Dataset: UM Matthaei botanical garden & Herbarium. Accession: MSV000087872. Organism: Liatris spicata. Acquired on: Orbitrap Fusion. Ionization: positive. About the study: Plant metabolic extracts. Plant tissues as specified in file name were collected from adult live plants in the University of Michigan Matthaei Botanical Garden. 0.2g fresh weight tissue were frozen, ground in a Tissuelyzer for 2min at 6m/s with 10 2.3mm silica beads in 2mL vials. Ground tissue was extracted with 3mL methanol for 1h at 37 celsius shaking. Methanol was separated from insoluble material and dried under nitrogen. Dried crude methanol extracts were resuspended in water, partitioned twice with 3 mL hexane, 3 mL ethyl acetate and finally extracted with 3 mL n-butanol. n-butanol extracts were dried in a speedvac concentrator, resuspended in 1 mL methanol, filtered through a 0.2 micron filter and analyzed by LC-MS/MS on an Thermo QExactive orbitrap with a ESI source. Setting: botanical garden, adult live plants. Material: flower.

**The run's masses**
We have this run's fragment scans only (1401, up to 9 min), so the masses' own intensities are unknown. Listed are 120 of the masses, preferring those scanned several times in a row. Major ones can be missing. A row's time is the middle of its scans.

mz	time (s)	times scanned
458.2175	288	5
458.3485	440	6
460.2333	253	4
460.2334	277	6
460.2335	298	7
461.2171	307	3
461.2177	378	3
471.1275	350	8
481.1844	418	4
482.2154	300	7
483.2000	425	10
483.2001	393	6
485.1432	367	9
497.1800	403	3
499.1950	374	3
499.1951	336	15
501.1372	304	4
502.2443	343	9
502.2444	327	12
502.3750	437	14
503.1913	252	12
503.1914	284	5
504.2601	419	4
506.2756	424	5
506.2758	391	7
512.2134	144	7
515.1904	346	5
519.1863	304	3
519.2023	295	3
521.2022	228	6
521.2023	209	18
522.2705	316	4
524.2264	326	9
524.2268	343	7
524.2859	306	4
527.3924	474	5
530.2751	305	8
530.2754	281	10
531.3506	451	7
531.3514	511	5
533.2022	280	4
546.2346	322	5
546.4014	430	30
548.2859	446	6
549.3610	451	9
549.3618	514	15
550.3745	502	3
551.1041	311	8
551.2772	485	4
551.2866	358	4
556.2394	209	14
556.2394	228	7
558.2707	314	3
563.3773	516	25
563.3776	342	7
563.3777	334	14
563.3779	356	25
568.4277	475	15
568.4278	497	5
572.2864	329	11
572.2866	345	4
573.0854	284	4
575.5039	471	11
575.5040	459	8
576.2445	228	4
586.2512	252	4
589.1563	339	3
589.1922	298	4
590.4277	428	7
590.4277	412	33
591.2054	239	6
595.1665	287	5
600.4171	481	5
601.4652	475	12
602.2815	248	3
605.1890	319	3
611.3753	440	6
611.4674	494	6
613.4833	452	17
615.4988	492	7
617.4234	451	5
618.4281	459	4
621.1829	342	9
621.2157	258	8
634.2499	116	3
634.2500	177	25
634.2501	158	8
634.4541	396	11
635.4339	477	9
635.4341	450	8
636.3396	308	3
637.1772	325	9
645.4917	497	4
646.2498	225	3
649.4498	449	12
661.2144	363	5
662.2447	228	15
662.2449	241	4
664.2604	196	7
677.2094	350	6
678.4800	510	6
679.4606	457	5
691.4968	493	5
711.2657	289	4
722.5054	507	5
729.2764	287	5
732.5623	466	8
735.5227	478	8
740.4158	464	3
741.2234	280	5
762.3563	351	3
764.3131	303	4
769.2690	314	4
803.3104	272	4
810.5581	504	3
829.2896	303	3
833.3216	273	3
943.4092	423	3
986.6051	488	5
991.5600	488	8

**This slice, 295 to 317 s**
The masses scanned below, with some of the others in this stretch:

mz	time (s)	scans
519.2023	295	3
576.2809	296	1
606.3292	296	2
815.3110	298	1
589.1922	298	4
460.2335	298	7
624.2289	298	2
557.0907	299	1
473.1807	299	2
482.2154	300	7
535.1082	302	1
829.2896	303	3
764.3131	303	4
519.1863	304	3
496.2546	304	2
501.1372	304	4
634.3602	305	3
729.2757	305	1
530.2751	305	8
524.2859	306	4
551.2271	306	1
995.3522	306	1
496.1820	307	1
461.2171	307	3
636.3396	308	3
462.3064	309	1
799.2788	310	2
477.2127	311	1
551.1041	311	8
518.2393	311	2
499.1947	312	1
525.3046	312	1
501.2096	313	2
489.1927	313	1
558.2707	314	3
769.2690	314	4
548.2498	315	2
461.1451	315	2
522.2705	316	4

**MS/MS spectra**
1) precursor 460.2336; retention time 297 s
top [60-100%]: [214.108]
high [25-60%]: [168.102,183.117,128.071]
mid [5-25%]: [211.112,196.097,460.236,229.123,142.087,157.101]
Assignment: Ion C25H34NO7+, likely [M+H]+ of C25H33NO7; structure open. Class: Prenol lipids.
Annotated peaks:
- 460.236 C25H34NO7+ (precursor)
- 229.123 C15H17O2+
- 214.108 C10H16NO4+
- 211.112 C15H15O+
- 196.097 C10H14NO3+
- 183.117 C14H15+
- 168.102 C9H14NO2+
- 157.101 C12H13+
- 142.087 C7H12NO2+
- 128.071 C6H10NO2+

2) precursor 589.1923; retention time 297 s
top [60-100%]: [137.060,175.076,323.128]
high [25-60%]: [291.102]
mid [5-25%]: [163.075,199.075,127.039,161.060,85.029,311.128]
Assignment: Ion formula C29H33O13+; adduct and structure open.
Annotated peaks:
- 323.128 C20H19O4+
- 311.128 C19H19O4+
- 291.102 C19H15O3+
- 199.075 C13H11O2+
- 175.076 C11H11O2+
- 163.075 C10H11O2+
- 161.060 C10H9O2+
- 137.060 C8H9O2+
- 127.039 C6H7O3+
- 85.029 C4H5O2+

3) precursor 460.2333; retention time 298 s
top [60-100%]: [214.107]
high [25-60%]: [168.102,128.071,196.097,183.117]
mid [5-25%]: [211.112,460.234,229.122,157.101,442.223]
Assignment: Ion C25H34NO7+, likely [M+H]+ of C25H33NO7; structure open. Class: Prenol lipids.
Annotated peaks:
- 460.234 C25H34NO7+ (precursor)
- 442.223 C25H32NO6+ (loss of H2O)
- 229.122 C15H17O2+
- 214.107 C10H16NO4+
- 211.112 C15H15O+
- 196.097 C10H14NO3+
- 183.117 C14H15+
- 168.102 C9H14NO2+
- 157.101 C12H13+
- 128.071 C6H10NO2+

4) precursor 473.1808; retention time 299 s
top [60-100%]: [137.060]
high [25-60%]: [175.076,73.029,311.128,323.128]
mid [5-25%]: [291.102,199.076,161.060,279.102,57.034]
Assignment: Ion formula C25H29O9+; adduct and structure open.
Annotated peaks:
- 323.128 C20H19O4+
- 311.128 C19H19O4+
- 291.102 C19H15O3+
- 279.102 C18H15O3+
- 199.076 C13H11O2+
- 175.076 C11H11O2+
- 161.060 C10H9O2+
- 137.060 C8H9O2+
- 73.029 C3H5O2+
- 57.034 C3H5O+

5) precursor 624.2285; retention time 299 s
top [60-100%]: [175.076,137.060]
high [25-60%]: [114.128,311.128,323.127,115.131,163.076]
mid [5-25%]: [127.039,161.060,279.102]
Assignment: Ion formula C29H38NO14+; adduct and structure open.
Annotated peaks:
- 323.127 C20H19O4+
- 311.128 C19H19O4+
- 279.102 C18H15O3+
- 175.076 C11H11O2+
- 163.076 C10H11O2+
- 161.060 C10H9O2+
- 137.060 C8H9O2+
- 127.039 C6H7O3+

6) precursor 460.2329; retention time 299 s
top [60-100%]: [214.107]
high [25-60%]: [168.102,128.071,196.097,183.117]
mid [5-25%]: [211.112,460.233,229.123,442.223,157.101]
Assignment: Ion C25H34NO7+, likely [M+H]+ of C25H33NO7; structure open.
Annotated peaks:
- 460.233 C25H34NO7+ (precursor)
- 442.223 C25H32NO6+ (loss of H2O)
- 229.123 C15H17O2+
- 214.107 C10H16NO4+
- 211.112 C15H15O+
- 196.097 C10H14NO3+
- 183.117 C14H15+
- 168.102 C9H14NO2+
- 157.101 C12H13+
- 128.071 C6H10NO2+

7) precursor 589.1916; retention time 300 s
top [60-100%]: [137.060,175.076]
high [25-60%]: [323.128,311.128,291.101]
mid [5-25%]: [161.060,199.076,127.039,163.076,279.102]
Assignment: Ion formula C29H33O13+; adduct and structure open.
Annotated peaks:
- 323.128 C20H19O4+
- 311.128 C19H19O4+
- 291.101 C19H15O3+
- 279.102 C18H15O3+
- 199.076 C13H11O2+
- 175.076 C11H11O2+
- 163.076 C10H11O2+
- 161.060 C10H9O2+
- 137.060 C8H9O2+
- 127.039 C6H7O3+

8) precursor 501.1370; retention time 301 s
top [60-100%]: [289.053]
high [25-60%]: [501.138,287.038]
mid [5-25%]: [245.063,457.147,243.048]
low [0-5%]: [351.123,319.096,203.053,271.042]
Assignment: Ion C23H26NaO11+, likely [M+Na]+ of C23H26O11; structure open.
Annotated peaks:
- 501.138 C23H26NaO11+ (precursor)
- 457.147 C22H26NaO9+ (loss of CO2)
- 289.053 C9H14NaO9+
- 287.038 C9H12NaO9+
- 245.063 C8H14NaO7+
- 243.048 C8H12NaO7+

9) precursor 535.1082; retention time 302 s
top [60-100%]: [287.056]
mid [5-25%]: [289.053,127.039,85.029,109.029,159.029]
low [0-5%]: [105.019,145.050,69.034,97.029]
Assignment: [M+H]+ of C24H22O14; probably UNII-Y21Y84KXUM, O=C(O)CC(=O)OCC1OC(Oc2c(-c3ccc(O)cc3)oc3cc(O)cc(O)c3c2=O)C(O)C(O)C1O or a near isomer. Class: Flavonoids.
Annotated peaks:
- 287.056 C15H11O6+
- 159.029 C6H7O5+
- 127.039 C6H7O3+
- 109.029 C6H5O2+
- 105.019 C3H5O4+
- 85.029 C4H5O2+

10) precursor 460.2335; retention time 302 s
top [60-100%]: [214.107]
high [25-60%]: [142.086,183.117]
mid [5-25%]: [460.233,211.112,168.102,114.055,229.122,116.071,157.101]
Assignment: Ion C25H34NO7+, likely [M+H]+ of C25H33NO7; structure open. Class: Prenol lipids.
Annotated peaks:
- 460.233 C25H34NO7+ (precursor)
- 229.122 C15H17O2+
- 214.107 C10H16NO4+
- 211.112 C15H15O+
- 183.117 C14H15+
- 168.102 C9H14NO2+
- 157.101 C12H13+
- 142.086 C7H12NO2+
- 116.071 C5H10NO2+
- 114.055 C5H8NO2+

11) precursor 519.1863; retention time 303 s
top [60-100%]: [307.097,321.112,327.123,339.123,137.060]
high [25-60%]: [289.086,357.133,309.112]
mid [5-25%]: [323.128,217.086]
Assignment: Ion formula C26H31O11+; adduct and structure open.
Annotated peaks:
- 357.133 C20H21O6+
- 339.123 C20H19O5+
- 327.123 C19H19O5+
- 323.128 C20H19O4+
- 321.112 C20H17O4+
- 309.112 C19H17O4+
- 307.097 C19H15O4+
- 217.086 C13H13O3+
- 137.060 C8H9O2+

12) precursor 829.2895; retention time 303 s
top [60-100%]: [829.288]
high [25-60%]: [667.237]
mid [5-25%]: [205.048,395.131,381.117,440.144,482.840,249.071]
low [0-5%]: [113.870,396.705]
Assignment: Ion C39H50NaO18+, likely [M+Na]+ of C39H50O18; structure open. Class: Lignan glycosides.
Annotated peaks:
- 829.288 C39H50NaO18+ (precursor)
- 667.237 C33H40NaO13+
- 440.144 C22H25NaO8+•
- 395.131 C17H24NaO9+
- 205.048 C9H10NaO4+
Structure candidates for C39H50O18 [M+Na]+, most likely first:
- COc1cc(C2OCC3C(c4cc(OC)c(OC(CO)C(O)c5cc(OC)c(OC6OC(CO)C(O)C(O)C6O)c(OC)c5)c(OC)c4)OCC23)cc(OC)c1O (0.29)
- COc1cc(C(O)C(CO)Oc2c(OC)cc(C3OCC4C(c5cc(OC)c(OC6OC(CO)C(O)C(O)C6O)c(OC)c5)OCC34)cc2OC)cc(OC)c1O (0.07)
- COc1cc(C2OCC3C(c4cc(OC)c(OC(CO)C(O)c5ccc(OC)c(OC6OC(CO)C(O)C(O)C6O)c5OC)c(OC)c4)OCC23)cc(OC)c1O (in silico) (0.03)
- not listed (0.61)

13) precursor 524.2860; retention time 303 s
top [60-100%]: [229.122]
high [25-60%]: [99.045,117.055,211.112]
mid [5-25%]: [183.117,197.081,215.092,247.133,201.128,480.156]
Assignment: Ion C27H42NO9+, likely [M+NH4]+ of C27H38O9; structure open. Class: Prenol lipids.
Annotated peaks:
- 247.133 C15H19O3+
- 229.122 C15H17O2+
- 215.092 C10H15O5+
- 211.112 C15H15O+
- 201.128 C14H17O+
- 197.081 C10H13O4+
- 183.117 C14H15+
- 117.055 C5H9O3+
- 99.045 C5H7O2+

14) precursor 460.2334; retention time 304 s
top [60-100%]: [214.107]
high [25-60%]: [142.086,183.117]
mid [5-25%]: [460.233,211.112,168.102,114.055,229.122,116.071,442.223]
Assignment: Ion C25H34NO7+, likely [M+H]+ of C25H33NO7; structure open. Class: Prenol lipids.
Annotated peaks:
- 460.233 C25H34NO7+ (precursor)
- 442.223 C25H32NO6+ (loss of H2O)
- 229.122 C15H17O2+
- 214.107 C10H16NO4+
- 211.112 C15H15O+
- 183.117 C14H15+
- 168.102 C9H14NO2+
- 142.086 C7H12NO2+
- 116.071 C5H10NO2+
- 114.055 C5H8NO2+

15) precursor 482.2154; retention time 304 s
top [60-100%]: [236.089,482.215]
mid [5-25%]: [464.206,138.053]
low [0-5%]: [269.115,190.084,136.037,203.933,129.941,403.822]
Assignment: Elutes with scan 1, and together they fit one molecule, C25H33NO7, as [M+H]+ there and [M+Na]+ here. The ion is then C25H33NNaO7+.
Annotated peaks:
- 482.215 C25H33NNaO7+ (precursor)
- 464.206 C25H31NNaO6+ (loss of H2O)
- 236.089 C10H15NNaO4+
- 138.053 C5H9NNaO2+

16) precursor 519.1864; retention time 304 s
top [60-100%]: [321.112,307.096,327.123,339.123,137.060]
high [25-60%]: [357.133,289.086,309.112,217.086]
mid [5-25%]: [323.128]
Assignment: Ion formula C26H31O11+; adduct and structure open.
Annotated peaks:
- 357.133 C20H21O6+
- 339.123 C20H19O5+
- 327.123 C19H19O5+
- 323.128 C20H19O4+
- 321.112 C20H17O4+
- 309.112 C19H17O4+
- 307.096 C19H15O4+
- 217.086 C13H13O3+
- 137.060 C8H9O2+

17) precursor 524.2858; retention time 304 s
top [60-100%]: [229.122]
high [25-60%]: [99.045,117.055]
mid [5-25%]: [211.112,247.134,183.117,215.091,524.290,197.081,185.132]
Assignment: Ion C27H42NO9+, likely [M+NH4]+ of C27H38O9; structure open. Class: Prenol lipids.
Annotated peaks:
- 524.290 C27H42NO9+ (precursor)
- 247.134 C15H19O3+
- 229.122 C15H17O2+
- 215.091 C10H15O5+
- 211.112 C15H15O+
- 197.081 C10H13O4+
- 185.132 C14H17+
- 183.117 C14H15+
- 117.055 C5H9O3+
- 99.045 C5H7O2+

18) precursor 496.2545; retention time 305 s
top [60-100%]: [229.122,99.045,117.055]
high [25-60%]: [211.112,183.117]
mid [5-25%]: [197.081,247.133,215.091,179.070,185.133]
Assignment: Ion C25H38NO9+, likely [M+NH4]+ of C25H34O9; structure open. Class: Prenol lipids.
Annotated peaks:
- 247.133 C15H19O3+
- 229.122 C15H17O2+
- 215.091 C10H15O5+
- 211.112 C15H15O+
- 197.081 C10H13O4+
- 185.133 C14H17+
- 183.117 C14H15+
- 179.070 C10H11O3+
- 117.055 C5H9O3+
- 99.045 C5H7O2+

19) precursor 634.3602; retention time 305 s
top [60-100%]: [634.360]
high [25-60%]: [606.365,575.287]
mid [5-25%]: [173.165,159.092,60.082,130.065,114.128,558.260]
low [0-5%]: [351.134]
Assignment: Best ion formula, uncertain: C35H48N5O6+.
Annotated peaks:
- 634.360 C35H48N5O6+ (precursor)
- 606.365 C34H48N5O5+ (loss of CO)
- 575.287 C32H39N4O6+ (loss of C3H9N)
- 351.134 C20H19N2O4+
- 173.165 C9H21N2O+
- 159.092 C10H11N2+
- 130.065 C9H8N+
- 114.128 C7H16N+
- 60.082 C3H10N+

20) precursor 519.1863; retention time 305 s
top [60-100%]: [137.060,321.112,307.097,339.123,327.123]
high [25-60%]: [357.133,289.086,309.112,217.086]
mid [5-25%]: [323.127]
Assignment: Ion formula C26H31O11+; adduct and structure open.
Annotated peaks:
- 357.133 C20H21O6+
- 339.123 C20H19O5+
- 327.123 C19H19O5+
- 323.127 C20H19O4+
- 321.112 C20H17O4+
- 309.112 C19H17O4+
- 307.097 C19H15O4+
- 217.086 C13H13O3+
- 137.060 C8H9O2+

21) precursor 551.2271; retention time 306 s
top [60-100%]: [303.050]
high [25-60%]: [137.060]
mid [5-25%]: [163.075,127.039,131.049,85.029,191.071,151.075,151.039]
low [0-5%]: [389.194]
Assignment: Best ion formula, uncertain: C31H35O9+.
Annotated peaks:
- 389.194 C22H29O6+
- 303.050 C15H11O7+
- 191.071 C11H11O3+
- 163.075 C10H11O2+
- 151.075 C9H11O2+
- 151.039 C8H7O3+
- 137.060 C8H9O2+
- 131.049 C9H7O+
- 127.039 C6H7O3+
- 85.029 C4H5O2+

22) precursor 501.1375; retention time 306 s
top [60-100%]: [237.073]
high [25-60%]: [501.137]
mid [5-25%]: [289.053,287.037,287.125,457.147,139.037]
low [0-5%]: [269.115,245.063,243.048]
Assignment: Best ion formula, uncertain: C23H26NaO11+.
Annotated peaks:
- 501.137 C23H26NaO11+ (precursor)
- 457.147 C22H26NaO9+ (loss of CO2)
- 289.053 C9H14NaO9+
- 287.125 C15H20NaO4+
- 287.037 C9H12NaO9+
- 237.073 C10H14NaO5+
- 139.037 C5H8NaO3+

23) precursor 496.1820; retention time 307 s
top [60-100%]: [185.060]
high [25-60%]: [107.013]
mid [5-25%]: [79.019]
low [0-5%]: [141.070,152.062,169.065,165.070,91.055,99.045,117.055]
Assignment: Appears at about the same time as scan 8, and the two masses fit one molecule, C23H26O11, as [M+Na]+ there and [M+NH4]+ here. That would make the ion C23H30NO11+.
Annotated peaks:
- 185.060 C12H9O2+
- 141.070 C11H9+
- 79.019 C5H3O+

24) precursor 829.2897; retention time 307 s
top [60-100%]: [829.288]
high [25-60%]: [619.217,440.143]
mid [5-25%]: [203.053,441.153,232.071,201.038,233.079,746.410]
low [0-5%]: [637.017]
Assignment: Ion C39H50NaO18+, likely [M+Na]+ of C39H50O18; structure open. Class: Lignan glycosides.
Annotated peaks:
- 829.288 C39H50NaO18+ (precursor)
- 619.217 C32H36NaO11+
- 233.079 C11H14NaO4+
- 232.071 C11H13NaO4+•
- 203.053 C6H12NaO6+
- 201.038 C6H10NaO6+
Structure candidates for C39H50O18 [M+Na]+, most likely first:
- COc1cc(C(OC2OC(CO)C(O)C(O)C2O)C(CO)Oc2c(OC)cc(C3OCC4C(c5cc(OC)c(O)c(OC)c5)OCC34)cc2OC)cc(OC)c1O (in silico) (0.12)
- not listed (0.88)

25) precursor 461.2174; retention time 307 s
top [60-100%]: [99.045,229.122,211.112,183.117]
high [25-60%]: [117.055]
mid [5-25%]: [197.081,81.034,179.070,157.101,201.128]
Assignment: Elutes with scan 18, and the two masses fit one molecule, C25H34O9, as [M+NH4]+ there and [M+H-H2O]+ here. The ion is then C25H33O8+.
Annotated peaks:
- 229.122 C15H17O2+
- 211.112 C15H15O+
- 201.128 C14H17O+
- 197.081 C10H13O4+
- 183.117 C14H15+
- 179.070 C10H11O3+
- 157.101 C12H13+
- 117.055 C5H9O3+
- 99.045 C5H7O2+
- 81.034 C5H5O+

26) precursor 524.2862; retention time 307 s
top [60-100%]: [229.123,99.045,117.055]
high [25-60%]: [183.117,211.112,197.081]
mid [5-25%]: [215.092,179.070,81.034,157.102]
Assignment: Ion C27H42NO9+, likely [M+NH4]+ of C27H38O9; structure open. Class: Prenol lipids.
Annotated peaks:
- 229.123 C15H17O2+
- 215.092 C10H15O5+
- 211.112 C15H15O+
- 197.081 C10H13O4+
- 183.117 C14H15+
- 179.070 C10H11O3+
- 157.102 C12H13+
- 117.055 C5H9O3+
- 99.045 C5H7O2+
- 81.034 C5H5O+

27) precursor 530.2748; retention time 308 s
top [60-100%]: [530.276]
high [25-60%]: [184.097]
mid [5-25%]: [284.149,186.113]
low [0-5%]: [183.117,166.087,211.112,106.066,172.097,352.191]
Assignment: Best ion formula, uncertain: C29H40NO8+.
Annotated peaks:
- 530.276 C29H40NO8+ (precursor)
- 284.149 C14H22NO5+
- 186.113 C9H16NO3+
- 184.097 C9H14NO3+

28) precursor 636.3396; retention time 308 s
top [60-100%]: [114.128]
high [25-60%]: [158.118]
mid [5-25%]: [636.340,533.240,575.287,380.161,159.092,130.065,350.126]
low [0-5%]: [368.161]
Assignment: Best ion formula, uncertain: C34H46N5O7+.
Annotated peaks:
- 636.340 C34H46N5O7+ (precursor)
- 575.287 C32H39N4O6+ (loss of C2H7NO)
- 533.240 C29H33N4O6+
- 380.161 C21H22N3O4+
- 368.161 C20H22N3O4+
- 159.092 C10H11N2+
- 158.118 C8H16NO2+
- 130.065 C9H8N+
- 114.128 C7H16N+

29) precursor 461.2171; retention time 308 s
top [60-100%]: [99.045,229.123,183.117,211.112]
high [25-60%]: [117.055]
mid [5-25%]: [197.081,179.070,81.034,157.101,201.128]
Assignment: Appears at about the same time as scan 18, and the two masses fit one molecule, C25H34O9, as [M+NH4]+ there and [M+H-H2O]+ here. The ion is then C25H33O8+.
Annotated peaks:
- 229.123 C15H17O2+
- 211.112 C15H15O+
- 201.128 C14H17O+
- 197.081 C10H13O4+
- 183.117 C14H15+
- 179.070 C10H11O3+
- 157.101 C12H13+
- 117.055 C5H9O3+
- 99.045 C5H7O2+
- 81.034 C5H5O+

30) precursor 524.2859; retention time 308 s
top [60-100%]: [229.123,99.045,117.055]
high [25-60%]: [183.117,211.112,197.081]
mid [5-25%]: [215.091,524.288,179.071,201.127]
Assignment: Ion C27H42NO9+, likely [M+NH4]+ of C27H38O9; structure open. Class: Prenol lipids.
Annotated peaks:
- 524.288 C27H42NO9+ (precursor)
- 229.123 C15H17O2+
- 215.091 C10H15O5+
- 211.112 C15H15O+
- 201.127 C14H17O+
- 197.081 C10H13O4+
- 183.117 C14H15+
- 179.071 C10H11O3+
- 117.055 C5H9O3+
- 99.045 C5H7O2+

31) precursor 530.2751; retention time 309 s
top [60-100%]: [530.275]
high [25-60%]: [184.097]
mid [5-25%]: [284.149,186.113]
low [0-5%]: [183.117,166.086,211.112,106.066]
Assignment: Best ion formula, uncertain: C29H40NO8+.
Annotated peaks:
- 530.275 C29H40NO8+ (precursor)
- 284.149 C14H22NO5+
- 186.113 C9H16NO3+
- 184.097 C9H14NO3+
- 183.117 C14H15+

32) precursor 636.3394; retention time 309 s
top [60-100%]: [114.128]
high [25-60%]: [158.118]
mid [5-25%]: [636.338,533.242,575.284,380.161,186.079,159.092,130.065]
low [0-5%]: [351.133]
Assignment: Best ion formula, uncertain: C34H46N5O7+.
Annotated peaks:
- 636.338 C34H46N5O7+ (precursor)
- 380.161 C21H22N3O4+
- 351.133 C20H19N2O4+
- 159.092 C10H11N2+
- 158.118 C8H16NO2+
- 130.065 C9H8N+
- 114.128 C7H16N+

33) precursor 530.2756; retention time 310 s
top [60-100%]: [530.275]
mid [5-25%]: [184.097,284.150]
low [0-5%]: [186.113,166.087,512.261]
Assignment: Best ion formula, uncertain: C29H40NO8+.
Annotated peaks:
- 530.275 C29H40NO8+ (precursor)
- 284.150 C14H22NO5+
- 186.113 C9H16NO3+
- 184.097 C9H14NO3+

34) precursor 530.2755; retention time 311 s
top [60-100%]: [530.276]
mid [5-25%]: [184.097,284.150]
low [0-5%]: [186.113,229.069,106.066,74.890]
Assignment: Best ion formula, uncertain: C29H40NO8+.
Annotated peaks:
- 530.276 C29H40NO8+ (precursor)
- 284.150 C14H22NO5+
- 186.113 C9H16NO3+
- 184.097 C9H14NO3+
- 106.066 C7H8N+

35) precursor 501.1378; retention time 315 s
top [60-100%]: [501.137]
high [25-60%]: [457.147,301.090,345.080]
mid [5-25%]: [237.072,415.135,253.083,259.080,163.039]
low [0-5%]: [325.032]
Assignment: Best ion formula, uncertain: C23H26NaO11+. This scan alone may not settle the call.
Annotated peaks:
- 501.137 C23H26NaO11+ (precursor)
- 457.147 C22H26NaO9+ (loss of CO2)
- 415.135 C20H24NaO8+ (loss of C3H2O3)
- 345.080 C12H18NaO10+
- 325.032 C15H10NaO7+
- 301.090 C11H18NaO8+
- 259.080 C9H16NaO7+
- 253.083 C14H14NaO3+
- 163.039 C9H7O3+
Structure candidates for C23H26O11 [M+Na]+, most likely first:
- COc1cc(C2Cc3cccc(O)c3C(=O)O2)cc(OC)c1OC1OC(CO)C(O)C(O)C1O (0.08)
- COc1cc(C2Cc3cccc(OC4OC(CO)C(O)C(O)C4O)c3C(=O)O2)cc(OC)c1O (0.04)
- not listed (0.88)

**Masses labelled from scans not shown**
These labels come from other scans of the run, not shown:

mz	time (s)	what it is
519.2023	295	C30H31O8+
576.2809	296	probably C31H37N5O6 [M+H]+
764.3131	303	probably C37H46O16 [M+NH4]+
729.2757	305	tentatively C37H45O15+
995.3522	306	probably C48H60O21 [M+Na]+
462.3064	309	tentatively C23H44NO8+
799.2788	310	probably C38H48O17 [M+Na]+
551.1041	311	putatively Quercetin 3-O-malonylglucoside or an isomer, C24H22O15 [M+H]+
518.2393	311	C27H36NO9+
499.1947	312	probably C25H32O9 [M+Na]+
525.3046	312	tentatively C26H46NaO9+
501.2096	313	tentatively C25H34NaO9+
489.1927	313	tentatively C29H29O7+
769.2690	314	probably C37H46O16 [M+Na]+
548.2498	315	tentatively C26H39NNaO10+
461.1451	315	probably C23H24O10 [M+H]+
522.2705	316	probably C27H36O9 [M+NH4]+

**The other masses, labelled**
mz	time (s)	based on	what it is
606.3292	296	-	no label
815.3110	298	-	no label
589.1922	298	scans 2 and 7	C29H33O13+
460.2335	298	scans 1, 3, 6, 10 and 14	probably C25H33NO7 [M+H]+
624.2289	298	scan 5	C29H38NO14+
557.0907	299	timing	probably [M+Na]+ of the molecule that gives 535.1082 (likely UNII-Y21Y84KXUM or an isomer)
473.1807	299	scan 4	C25H29O9+
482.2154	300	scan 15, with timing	probably [M+Na]+ of the molecule that gives 460.2335 (C25H33NO7)
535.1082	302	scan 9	likely UNII-Y21Y84KXUM or an isomer, C24H22O14 [M+H]+
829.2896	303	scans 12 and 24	probably C39H50O18 [M+Na]+
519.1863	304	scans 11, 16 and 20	C26H31O11+
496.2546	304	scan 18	probably C25H34O9 [M+NH4]+
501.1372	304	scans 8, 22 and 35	probably C23H26O11 [M+Na]+
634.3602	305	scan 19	tentatively C35H48N5O6+
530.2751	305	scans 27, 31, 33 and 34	tentatively C29H40NO8+
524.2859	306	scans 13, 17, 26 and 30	probably C27H38O9 [M+NH4]+
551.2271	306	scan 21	tentatively C31H35O9+
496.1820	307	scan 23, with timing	probably [M+NH4]+ of the molecule that gives 501.1372 (C23H26O11)
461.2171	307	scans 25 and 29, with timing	probably [M+H-H2O]+ of the molecule that gives 496.2546 (C25H34O9)
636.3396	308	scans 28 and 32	tentatively C34H46N5O7+
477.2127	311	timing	probably [M+H]+ of the molecule that gives 499.1947 (C25H32O9)
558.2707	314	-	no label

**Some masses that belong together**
- At 298 s, 2 masses probably come from one molecule, C25H33NO7: 460.2335 [M+H]+ and 482.2154 [M+Na]+.
- At 302 s, 2 masses probably come from one molecule, likely UNII-Y21Y84KXUM or an isomer (C24H22O14): 535.1082 [M+H]+ and 557.0907 [M+Na]+.
- At 304 s, 2 masses probably come from one molecule, C25H34O9: 496.2546 [M+NH4]+ and 461.2171 [M+H-H2O]+.
- At 304 s, 2 masses probably come from one molecule, C23H26O11: 501.1372 [M+Na]+ and 496.1820 [M+NH4]+.
- At 312 s, 2 masses probably come from one molecule, C25H32O9: 499.1947 [M+Na]+ and 477.2127 [M+H]+.